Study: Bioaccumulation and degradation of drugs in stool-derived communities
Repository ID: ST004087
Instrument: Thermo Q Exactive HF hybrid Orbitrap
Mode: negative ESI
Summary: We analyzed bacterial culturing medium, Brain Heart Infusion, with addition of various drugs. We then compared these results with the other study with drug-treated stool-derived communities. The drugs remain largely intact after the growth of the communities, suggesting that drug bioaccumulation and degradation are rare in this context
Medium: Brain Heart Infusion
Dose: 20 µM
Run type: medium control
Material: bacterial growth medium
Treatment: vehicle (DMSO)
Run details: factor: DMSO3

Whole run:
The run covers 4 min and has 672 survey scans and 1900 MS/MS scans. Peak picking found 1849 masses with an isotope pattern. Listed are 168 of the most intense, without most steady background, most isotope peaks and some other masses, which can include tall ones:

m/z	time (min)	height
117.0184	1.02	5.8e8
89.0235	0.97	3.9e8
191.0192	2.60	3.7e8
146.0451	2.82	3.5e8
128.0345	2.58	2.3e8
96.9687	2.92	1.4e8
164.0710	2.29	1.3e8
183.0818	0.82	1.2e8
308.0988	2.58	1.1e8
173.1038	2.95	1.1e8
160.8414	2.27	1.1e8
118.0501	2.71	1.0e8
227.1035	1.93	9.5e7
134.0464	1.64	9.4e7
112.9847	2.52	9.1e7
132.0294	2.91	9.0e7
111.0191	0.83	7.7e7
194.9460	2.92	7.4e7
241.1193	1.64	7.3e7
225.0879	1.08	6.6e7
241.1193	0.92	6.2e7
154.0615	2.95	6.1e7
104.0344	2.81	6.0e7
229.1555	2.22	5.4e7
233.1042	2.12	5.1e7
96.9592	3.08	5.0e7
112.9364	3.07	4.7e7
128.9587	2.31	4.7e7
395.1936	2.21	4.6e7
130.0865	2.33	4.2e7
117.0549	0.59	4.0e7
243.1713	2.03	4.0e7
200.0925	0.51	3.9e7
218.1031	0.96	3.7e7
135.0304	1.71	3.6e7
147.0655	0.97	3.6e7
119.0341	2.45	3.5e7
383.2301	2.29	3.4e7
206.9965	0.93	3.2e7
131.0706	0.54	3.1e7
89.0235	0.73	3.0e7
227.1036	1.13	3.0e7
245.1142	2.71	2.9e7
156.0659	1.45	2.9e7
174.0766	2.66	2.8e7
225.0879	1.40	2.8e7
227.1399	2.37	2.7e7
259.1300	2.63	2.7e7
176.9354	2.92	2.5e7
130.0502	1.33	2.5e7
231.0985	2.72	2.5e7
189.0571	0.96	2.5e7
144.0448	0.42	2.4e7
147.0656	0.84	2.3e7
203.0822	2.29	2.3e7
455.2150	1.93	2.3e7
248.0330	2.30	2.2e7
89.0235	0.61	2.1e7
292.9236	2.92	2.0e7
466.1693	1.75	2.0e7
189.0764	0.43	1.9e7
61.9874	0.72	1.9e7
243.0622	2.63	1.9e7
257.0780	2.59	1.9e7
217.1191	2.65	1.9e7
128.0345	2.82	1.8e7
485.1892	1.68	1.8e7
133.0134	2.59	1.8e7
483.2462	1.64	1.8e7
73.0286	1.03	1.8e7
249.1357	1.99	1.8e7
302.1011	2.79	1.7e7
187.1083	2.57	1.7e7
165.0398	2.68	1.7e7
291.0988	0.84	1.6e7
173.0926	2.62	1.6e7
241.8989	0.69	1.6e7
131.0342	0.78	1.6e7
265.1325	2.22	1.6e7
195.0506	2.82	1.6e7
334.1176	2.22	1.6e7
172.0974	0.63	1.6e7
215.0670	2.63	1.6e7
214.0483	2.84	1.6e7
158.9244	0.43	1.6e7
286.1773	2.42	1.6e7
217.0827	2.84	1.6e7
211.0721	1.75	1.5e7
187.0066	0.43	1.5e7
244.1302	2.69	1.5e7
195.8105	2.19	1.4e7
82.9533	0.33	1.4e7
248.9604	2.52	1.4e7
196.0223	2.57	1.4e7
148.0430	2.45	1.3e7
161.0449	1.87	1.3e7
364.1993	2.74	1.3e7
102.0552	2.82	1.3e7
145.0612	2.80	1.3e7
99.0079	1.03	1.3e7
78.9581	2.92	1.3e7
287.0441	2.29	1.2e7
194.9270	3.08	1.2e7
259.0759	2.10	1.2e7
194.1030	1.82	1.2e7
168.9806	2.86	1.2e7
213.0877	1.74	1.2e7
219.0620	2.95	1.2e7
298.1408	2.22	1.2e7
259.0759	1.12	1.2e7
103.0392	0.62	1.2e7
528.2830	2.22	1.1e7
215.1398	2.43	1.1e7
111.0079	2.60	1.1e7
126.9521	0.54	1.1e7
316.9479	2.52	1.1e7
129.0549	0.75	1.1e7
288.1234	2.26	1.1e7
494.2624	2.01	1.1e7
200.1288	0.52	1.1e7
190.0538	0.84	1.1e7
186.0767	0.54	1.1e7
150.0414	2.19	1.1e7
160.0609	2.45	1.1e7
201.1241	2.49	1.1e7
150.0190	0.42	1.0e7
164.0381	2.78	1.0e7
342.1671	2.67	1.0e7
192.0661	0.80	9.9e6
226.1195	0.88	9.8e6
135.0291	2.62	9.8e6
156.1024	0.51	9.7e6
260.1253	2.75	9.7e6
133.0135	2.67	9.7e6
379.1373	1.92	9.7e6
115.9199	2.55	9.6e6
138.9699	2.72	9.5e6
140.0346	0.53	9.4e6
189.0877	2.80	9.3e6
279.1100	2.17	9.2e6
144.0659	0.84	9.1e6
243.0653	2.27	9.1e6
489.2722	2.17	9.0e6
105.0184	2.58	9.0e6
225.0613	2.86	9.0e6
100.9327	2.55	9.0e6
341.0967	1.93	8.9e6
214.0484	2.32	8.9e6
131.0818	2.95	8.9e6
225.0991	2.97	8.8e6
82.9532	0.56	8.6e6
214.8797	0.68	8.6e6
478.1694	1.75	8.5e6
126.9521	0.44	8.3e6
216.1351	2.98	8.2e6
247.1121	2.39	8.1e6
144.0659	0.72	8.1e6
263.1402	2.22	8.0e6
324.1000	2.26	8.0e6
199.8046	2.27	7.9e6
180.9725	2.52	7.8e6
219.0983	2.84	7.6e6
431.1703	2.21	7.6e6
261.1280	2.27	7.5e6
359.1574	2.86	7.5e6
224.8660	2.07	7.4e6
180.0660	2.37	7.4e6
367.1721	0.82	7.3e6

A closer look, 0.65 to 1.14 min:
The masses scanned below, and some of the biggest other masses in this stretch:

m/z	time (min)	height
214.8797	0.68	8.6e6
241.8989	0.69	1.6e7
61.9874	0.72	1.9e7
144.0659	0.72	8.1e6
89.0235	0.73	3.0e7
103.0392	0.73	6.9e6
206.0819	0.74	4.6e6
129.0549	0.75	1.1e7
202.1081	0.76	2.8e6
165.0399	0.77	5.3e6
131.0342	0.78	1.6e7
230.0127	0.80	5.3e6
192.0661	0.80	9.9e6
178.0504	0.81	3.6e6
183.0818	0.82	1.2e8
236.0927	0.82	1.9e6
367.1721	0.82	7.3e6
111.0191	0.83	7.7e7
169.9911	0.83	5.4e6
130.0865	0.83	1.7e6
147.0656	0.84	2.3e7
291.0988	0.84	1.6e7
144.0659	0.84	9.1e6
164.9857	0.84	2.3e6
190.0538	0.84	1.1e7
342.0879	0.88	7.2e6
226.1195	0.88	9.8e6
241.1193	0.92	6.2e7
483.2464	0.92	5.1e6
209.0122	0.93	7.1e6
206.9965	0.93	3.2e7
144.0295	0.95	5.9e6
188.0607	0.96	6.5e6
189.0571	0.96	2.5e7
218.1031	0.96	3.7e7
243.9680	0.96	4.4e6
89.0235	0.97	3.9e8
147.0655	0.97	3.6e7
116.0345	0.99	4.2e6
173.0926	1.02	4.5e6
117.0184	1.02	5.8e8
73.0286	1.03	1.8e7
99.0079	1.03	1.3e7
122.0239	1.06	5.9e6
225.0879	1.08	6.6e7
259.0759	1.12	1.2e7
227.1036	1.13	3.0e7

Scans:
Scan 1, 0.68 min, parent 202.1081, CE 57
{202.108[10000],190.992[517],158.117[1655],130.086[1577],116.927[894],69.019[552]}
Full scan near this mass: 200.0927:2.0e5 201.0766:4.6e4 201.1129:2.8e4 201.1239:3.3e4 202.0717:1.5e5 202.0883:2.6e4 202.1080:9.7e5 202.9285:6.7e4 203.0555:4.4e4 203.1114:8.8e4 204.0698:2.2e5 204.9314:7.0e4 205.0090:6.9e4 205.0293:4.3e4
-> C9H16NO4-; most likely C9H17NO4 as [M-H]-. No structure assigned.
Peak formulas, by exact mass:
202.108 = C9H16NO4- precursor
158.117 = C8H16NO2- (loss of CO2)
130.086 = C6H12NO2- (loss of C3H4O2)
Candidates for C9H17NO4 [M-H]-, with the chance of each:
N-Lactoyl-leucine (N-Lac-Leu), CC(C)CC(NC(=O)C(C)O)C(=O)O (14%)
not listed (86%)

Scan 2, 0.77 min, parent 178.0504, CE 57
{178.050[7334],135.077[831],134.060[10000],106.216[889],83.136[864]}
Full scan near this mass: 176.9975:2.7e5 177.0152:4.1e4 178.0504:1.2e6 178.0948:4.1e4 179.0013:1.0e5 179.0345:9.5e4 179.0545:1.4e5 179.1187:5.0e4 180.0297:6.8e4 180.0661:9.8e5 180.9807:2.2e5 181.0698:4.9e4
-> [M-H]- of C9H9NO3; best candidate, uncertain: Hippuric acid, O=C(O)CNC(=O)c1ccccc1.
Peak formulas, by exact mass:
178.050 = C9H8NO3- precursor
134.060 = C8H8NO- (loss of CO2)
Candidates for C9H9NO3 [M-H]-, with the chance of each:
Hippuric acid, O=C(O)CNC(=O)c1ccccc1 (52%)
(4-carboxybenzoyl)-methanidylazanium, [CH2-][NH2+]C(=O)c1ccc(C(=O)O)cc1 (4%)
[CH-]=[NH+]C1=CC2OC2(C=CC(=O)O)C1 (4%)
not listed (40%)

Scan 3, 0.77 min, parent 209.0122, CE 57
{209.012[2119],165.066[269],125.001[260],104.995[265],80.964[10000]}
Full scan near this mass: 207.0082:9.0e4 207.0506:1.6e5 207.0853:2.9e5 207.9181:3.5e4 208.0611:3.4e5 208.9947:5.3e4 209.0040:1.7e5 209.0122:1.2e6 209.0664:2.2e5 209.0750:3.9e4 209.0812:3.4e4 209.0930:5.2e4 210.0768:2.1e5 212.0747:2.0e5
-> C6H9O6S-; most likely C6H10O6S as [M-H]-. No structure assigned.
Peak formulas, by exact mass:
209.012 = C6H9O6S- precursor
80.964 = HO3S-
Candidates for C6H10O6S [M-H]-, with the chance of each:
CCOC(=O)C(=O)CCS(=O)(=O)O (in silico) (11%)
not listed (89%)

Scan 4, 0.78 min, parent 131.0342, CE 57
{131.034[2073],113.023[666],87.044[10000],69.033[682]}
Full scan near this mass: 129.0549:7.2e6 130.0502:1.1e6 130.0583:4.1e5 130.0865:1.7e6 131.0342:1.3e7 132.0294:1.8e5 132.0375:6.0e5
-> [M-H]- of C5H8O4; best candidate, uncertain: Glutaric acid, O=C(O)CCCC(=O)O.
Peak formulas, by exact mass:
131.034 = C5H7O4- precursor
113.023 = C5H5O3- (loss of H2O)
87.044 = C4H7O2- (loss of CO2)
69.033 = C4H5O- (loss of CH2O3)
Candidates for C5H8O4 [M-H]-, with the chance of each:
Glutaric acid, O=C(O)CCCC(=O)O (65%)
Methylsuccinic acid, CC(CC(=O)O)C(=O)O (4%)
2-hydroxy-2-methyl-3-oxobutanoic acid, CC(=O)C(C)(O)C(=O)O (3%)
not listed (28%)

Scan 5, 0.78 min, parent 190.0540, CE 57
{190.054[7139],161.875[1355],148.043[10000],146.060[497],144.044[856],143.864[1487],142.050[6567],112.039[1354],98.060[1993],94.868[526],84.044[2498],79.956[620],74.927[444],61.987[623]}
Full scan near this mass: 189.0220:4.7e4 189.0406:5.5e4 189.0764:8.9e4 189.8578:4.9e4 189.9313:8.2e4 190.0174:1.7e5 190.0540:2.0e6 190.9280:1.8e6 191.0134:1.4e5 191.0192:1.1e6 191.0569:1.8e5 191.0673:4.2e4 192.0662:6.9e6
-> [M-H]- of N-acetyl-dl-methionine (C7H13NO3S); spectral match. CSCCC(N=C(C)O)C(=O)O.
Peak formulas, by exact mass:
190.054 = C7H12NO3S- precursor
148.043 = C5H10NO2S- (loss of C2H2O)
142.050 = C6H8NO3- (loss of CH4S)
112.039 = C5H6NO2- (loss of C2H6OS)
98.060 = C5H8NO- (loss of C2H4O2S)
84.044 = C4H6NO-

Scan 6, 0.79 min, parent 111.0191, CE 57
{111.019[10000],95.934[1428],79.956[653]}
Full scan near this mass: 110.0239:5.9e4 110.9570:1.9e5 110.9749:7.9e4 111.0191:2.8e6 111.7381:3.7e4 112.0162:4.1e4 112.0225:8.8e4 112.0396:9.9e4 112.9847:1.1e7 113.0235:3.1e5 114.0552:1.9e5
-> Best ion formula, uncertain: C4H3N2O2-. This scan alone may not settle the call.

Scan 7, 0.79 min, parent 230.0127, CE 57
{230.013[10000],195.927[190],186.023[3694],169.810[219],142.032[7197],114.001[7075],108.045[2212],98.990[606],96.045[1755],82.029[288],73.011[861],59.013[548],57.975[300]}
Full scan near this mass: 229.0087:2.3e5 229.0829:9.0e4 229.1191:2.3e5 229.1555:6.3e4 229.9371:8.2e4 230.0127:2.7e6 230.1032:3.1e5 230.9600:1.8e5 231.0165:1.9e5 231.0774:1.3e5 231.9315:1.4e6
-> [M-H]- of C8H9NO5S; best candidate, uncertain: O=C(O)C1CSC2(C(=O)O)CCC(=O)N12. Likely class: Carboxylic acids and derivatives.
Peak formulas, by exact mass:
230.013 = C8H8NO5S- precursor
186.023 = C7H8NO3S- (loss of CO2)
142.032 = C6H8NOS- (loss of C2O4)
114.001 = C4H4NOS-
108.045 = C6H6NO-
98.990 = C4H3OS-
96.045 = C5H6NO-
82.029 = C4H4NO-
73.011 = C3H5S-
59.013 = C2H3O2-
57.975 = CNS-
Candidates for C8H9NO5S [M-H]-, with the chance of each:
O=C(O)C1CSC2(C(=O)O)CCC(=O)N12 (54%)
not listed (46%)

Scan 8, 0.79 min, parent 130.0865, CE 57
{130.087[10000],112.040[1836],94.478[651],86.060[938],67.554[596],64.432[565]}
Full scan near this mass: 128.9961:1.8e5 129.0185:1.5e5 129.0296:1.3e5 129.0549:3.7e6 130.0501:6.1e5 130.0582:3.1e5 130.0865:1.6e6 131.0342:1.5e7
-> C6H12NO2-; most likely C6H13NO2 as [M-H]-. No structure assigned.

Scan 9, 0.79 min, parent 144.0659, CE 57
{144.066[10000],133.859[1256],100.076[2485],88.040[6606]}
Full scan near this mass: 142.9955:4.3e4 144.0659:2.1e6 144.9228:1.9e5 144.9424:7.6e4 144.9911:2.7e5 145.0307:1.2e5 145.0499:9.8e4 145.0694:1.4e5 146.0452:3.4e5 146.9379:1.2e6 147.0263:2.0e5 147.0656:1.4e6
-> Composition C6H10NO3-; not identified further.
Peak formulas, by exact mass:
144.066 = C6H10NO3- precursor
100.076 = C5H10NO- (loss of CO2)
88.040 = C3H6NO2- (loss of C3H4O)

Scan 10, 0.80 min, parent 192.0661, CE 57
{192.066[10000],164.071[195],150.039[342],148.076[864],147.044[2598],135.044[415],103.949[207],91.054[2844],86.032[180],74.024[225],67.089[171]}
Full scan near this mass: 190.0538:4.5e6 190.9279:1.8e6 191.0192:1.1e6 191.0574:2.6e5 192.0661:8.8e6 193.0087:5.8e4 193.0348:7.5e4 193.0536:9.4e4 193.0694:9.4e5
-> Likely N-Formyl-phenylalanine, O=CNC(Cc1ccccc1)C(=O)O (C10H11NO3, [M-H]-). Likely class: Carboxylic acids and derivatives.
Peak formulas, by exact mass:
192.066 = C10H10NO3- precursor
164.071 = C9H10NO2- (loss of CO)
148.076 = C9H10NO- (loss of CO2)
147.044 = C9H7O2- (loss of CH3NO)
135.044 = C8H7O2- (loss of C2H3NO)
91.054 = C7H7-
74.024 = C2H4NO2- glycinate
Candidates for C10H11NO3 [M-H]-, with the chance of each:
N-Formyl-phenylalanine, O=CNC(Cc1ccccc1)C(=O)O (79%)
not listed (21%)

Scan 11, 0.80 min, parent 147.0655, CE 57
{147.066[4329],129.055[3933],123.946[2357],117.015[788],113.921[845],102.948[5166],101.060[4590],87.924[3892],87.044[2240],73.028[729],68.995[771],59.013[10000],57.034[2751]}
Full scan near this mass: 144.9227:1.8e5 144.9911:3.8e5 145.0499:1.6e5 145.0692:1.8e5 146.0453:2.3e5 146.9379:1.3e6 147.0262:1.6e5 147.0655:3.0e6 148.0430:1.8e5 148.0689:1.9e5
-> Composition C6H11O4-; not identified further.
Peak formulas, by exact mass:
147.066 = C6H11O4- precursor
129.055 = C6H9O3- (loss of H2O)
101.060 = C5H9O2- (loss of CH2O2)
87.044 = C4H7O2- (loss of C2H4O2)
73.028 = C3H5O2- (loss of C3H6O2)
59.013 = C2H3O2- (loss of C4H8O2)
57.034 = C3H5O- (loss of C3H6O3)

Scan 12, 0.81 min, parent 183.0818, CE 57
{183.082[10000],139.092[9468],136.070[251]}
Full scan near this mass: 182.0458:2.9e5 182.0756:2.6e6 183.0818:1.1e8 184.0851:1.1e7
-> Losses from the precursor: CO2 to 139.092. Formula candidates: C10H12FO2- 0.92. If right, neutral C10H13FO2, [M-H]-.

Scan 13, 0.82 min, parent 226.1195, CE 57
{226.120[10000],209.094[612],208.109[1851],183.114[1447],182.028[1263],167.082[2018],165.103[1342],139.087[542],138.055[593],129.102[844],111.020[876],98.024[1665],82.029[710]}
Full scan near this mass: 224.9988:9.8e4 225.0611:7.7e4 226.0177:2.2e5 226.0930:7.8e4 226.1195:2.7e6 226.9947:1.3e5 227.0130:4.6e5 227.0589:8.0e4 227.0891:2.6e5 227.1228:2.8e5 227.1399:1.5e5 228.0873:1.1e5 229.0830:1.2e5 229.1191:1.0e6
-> C10H16N3O3-; most likely C10H17N3O3 as [M-H]-. No structure assigned.
Peak formulas, by exact mass:
226.120 = C10H16N3O3- precursor
208.109 = C10H14N3O2- (loss of H2O)
183.114 = C9H15N2O2- (loss of HNCO)
167.082 = C8H11N2O2- (loss of C2H5NO)
165.103 = C9H13N2O- (loss of CH3NO2)
139.087 = C7H11N2O- (loss of C3H5NO2)
138.055 = C7H8NO2- (loss of C3H8N2O)
129.102 = C6H13N2O- (loss of C4H3NO2)
111.020 = C4H3N2O2-
98.024 = C4H4NO2-
82.029 = C4H4NO-
Candidates for C10H17N3O3 [M-H]-, with the chance of each:
CC(C)CC1NC(=O)C(CC(N)=O)NC1=O (44%)
Cordycedipeptide A, CCC(C)C1NC(=O)C(CC(N)=O)NC1=O (21%)
not listed (35%)

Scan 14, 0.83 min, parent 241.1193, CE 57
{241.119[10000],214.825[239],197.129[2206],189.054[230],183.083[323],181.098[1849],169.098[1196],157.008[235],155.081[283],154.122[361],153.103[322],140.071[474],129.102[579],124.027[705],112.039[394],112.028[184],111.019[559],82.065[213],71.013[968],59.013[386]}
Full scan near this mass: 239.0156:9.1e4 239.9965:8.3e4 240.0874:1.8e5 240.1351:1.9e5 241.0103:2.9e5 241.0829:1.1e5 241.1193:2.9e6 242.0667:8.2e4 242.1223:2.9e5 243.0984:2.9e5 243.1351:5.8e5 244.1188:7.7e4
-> Composition C11H17N2O4-; not identified further.
Peak formulas, by exact mass:
241.119 = C11H17N2O4- precursor
197.129 = C10H17N2O2- (loss of CO2)
181.098 = C9H13N2O2- (loss of C2H4O2)
169.098 = C8H13N2O2- (loss of C3H4O2)
155.081 = C7H11N2O2- (loss of C4H6O2)
154.122 = C9H16NO- (loss of C2HNO3)
153.103 = C8H13N2O- (loss of C3H4O3)
140.071 = C7H10NO2-
129.102 = C6H13N2O-
112.039 = C5H6NO2-
111.019 = C4H3N2O2-
82.065 = C5H8N-
71.013 = C3H3O2-
59.013 = C2H3O2-

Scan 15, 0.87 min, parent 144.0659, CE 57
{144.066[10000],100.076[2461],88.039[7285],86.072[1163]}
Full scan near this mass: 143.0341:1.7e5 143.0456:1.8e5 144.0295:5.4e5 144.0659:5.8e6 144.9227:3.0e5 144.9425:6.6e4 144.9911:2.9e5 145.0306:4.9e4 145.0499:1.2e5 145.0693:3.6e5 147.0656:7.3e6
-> Composition C6H10NO3-; not identified further.
Peak formulas, by exact mass:
144.066 = C6H10NO3- precursor
100.076 = C5H10NO- (loss of CO2)
88.039 = C3H6NO2- (loss of C3H4O)

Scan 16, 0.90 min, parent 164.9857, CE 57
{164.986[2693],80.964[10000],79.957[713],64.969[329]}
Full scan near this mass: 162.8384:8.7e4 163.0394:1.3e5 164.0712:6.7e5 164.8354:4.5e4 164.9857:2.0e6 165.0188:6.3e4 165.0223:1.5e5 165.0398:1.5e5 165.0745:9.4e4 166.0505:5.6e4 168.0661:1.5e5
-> C4H5O5S-; most likely C4H6O5S as [M-H]-. No structure assigned.
Peak formulas, by exact mass:
164.986 = C4H5O5S- precursor
80.964 = HO3S- (loss of C4H4O2)
Candidates for C4H6O5S [M-H]-, with the chance of each:
5-oxooxolane-3-sulfonic acid, O=C1CC(S(=O)(=O)O)CO1 (20%)
5-oxooxolane-2-sulfonic acid, O=C1CCC(S(=O)(=O)O)O1 (10%)
2-oxooxolane-3-sulfonic acid, O=C1OCCC1S(=O)(=O)O (4%)
not listed (66%)

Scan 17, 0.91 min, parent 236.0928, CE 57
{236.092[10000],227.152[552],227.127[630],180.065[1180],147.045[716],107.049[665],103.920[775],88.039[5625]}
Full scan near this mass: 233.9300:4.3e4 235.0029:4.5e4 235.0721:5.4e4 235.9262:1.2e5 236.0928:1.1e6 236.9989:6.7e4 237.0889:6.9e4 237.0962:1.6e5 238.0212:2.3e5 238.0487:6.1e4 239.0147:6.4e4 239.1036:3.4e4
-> C12H14NO4-; most likely C12H15NO4 as [M-H]-. No structure assigned.
Peak formulas, by exact mass:
236.092 = C12H14NO4- precursor
180.065 = C9H10NO3- (loss of C3H4O)
147.045 = C9H7O2- (loss of C3H7NO2)
107.049 = C7H7O-
88.039 = C3H6NO2-

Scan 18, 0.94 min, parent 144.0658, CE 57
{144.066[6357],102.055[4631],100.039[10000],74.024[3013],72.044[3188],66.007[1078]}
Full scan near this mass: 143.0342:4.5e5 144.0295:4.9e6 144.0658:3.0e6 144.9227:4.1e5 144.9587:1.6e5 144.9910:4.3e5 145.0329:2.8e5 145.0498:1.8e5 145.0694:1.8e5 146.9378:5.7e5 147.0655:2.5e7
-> Composition C6H10NO3-; not identified further.
Peak formulas, by exact mass:
144.066 = C6H10NO3- precursor
102.055 = C4H8NO2- (loss of C2H2O)
100.039 = C4H6NO2- (loss of C2H4O)
74.024 = C2H4NO2- (loss of C4H6O)
72.044 = C3H6NO- (loss of C3H4O2)

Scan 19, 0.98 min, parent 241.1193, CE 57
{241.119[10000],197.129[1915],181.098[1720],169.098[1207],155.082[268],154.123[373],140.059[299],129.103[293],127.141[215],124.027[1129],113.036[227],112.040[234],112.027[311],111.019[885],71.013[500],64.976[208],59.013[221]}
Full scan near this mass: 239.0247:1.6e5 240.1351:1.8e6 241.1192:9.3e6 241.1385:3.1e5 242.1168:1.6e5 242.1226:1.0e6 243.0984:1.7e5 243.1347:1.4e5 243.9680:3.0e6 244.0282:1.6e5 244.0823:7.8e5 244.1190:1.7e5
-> Composition C11H17N2O4-; not identified further.
Peak formulas, by exact mass:
241.119 = C11H17N2O4- precursor
197.129 = C10H17N2O2- (loss of CO2)
181.098 = C9H13N2O2- (loss of C2H4O2)
169.098 = C8H13N2O2- (loss of C3H4O2)
155.082 = C7H11N2O2- (loss of C4H6O2)
154.123 = C9H16NO- (loss of C2HNO3)
129.103 = C6H13N2O-
113.036 = C4H5N2O2-
112.040 = C5H6NO2-
111.019 = C4H3N2O2-
71.013 = C3H3O2-
59.013 = C2H3O2-

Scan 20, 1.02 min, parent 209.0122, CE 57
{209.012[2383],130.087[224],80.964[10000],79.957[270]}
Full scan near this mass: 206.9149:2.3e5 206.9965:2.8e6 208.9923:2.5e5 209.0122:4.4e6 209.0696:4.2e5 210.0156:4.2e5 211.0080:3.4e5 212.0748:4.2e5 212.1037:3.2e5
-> C6H9O6S-; most likely C6H10O6S as [M-H]-. No structure assigned.
Peak formulas, by exact mass:
209.012 = C6H9O6S- precursor
80.964 = HO3S-

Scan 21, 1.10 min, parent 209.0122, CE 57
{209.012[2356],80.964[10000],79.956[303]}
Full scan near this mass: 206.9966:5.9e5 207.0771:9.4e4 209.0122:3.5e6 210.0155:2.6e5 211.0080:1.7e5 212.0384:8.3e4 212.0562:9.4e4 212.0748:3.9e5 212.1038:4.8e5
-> C6H9O6S-; most likely C6H10O6S as [M-H]-. No structure assigned.
Peak formulas, by exact mass:
209.012 = C6H9O6S- precursor
80.964 = HO3S-

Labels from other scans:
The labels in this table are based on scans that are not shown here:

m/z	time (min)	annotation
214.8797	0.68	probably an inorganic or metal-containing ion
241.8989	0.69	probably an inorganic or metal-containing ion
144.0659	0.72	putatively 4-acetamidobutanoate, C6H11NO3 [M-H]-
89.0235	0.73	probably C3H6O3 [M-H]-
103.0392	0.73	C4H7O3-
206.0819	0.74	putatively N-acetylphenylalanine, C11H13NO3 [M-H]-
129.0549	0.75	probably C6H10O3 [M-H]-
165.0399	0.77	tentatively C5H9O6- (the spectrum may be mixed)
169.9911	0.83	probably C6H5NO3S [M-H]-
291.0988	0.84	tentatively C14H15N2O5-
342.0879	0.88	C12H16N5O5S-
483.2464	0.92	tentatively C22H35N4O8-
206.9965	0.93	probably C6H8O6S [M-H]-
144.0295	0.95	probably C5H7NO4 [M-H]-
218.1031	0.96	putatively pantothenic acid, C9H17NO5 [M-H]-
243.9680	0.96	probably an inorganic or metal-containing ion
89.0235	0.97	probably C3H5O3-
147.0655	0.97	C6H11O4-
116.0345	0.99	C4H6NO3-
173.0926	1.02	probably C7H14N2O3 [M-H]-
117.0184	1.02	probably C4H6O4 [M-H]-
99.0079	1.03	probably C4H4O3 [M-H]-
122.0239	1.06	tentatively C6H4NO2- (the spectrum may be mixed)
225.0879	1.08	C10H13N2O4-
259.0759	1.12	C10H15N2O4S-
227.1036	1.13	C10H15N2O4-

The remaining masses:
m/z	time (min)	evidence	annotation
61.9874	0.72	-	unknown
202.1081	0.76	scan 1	probably C9H17NO4 [M-H]-
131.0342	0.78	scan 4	tentatively Glutaric acid, C5H8O4 [M-H]-
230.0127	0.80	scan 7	tentatively O=C(O)C1CSC2(C(=O)O)CCC(=O)N12, C8H9NO5S [M-H]-
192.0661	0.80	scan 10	likely N-Formyl-phenylalanine, C10H11NO3 [M-H]-
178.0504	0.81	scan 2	tentatively Hippuric acid, C9H9NO3 [M-H]-
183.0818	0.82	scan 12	unknown
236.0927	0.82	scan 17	probably C12H15NO4 [M-H]-
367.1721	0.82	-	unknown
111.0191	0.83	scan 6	tentatively C4H3N2O2-
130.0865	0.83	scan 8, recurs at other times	probably C6H13NO2 [M-H]- (perhaps background, or a peak's tail)
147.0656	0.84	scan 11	C6H11O4-
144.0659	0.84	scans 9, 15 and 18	C6H10NO3-
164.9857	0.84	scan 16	probably C4H6O5S [M-H]-
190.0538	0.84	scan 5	putatively N-acetyl-dl-methionine, C7H13NO3S [M-H]-
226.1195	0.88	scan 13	probably C10H17N3O3 [M-H]-
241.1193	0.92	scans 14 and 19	C11H17N2O4-
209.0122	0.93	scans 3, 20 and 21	probably C6H10O6S [M-H]-
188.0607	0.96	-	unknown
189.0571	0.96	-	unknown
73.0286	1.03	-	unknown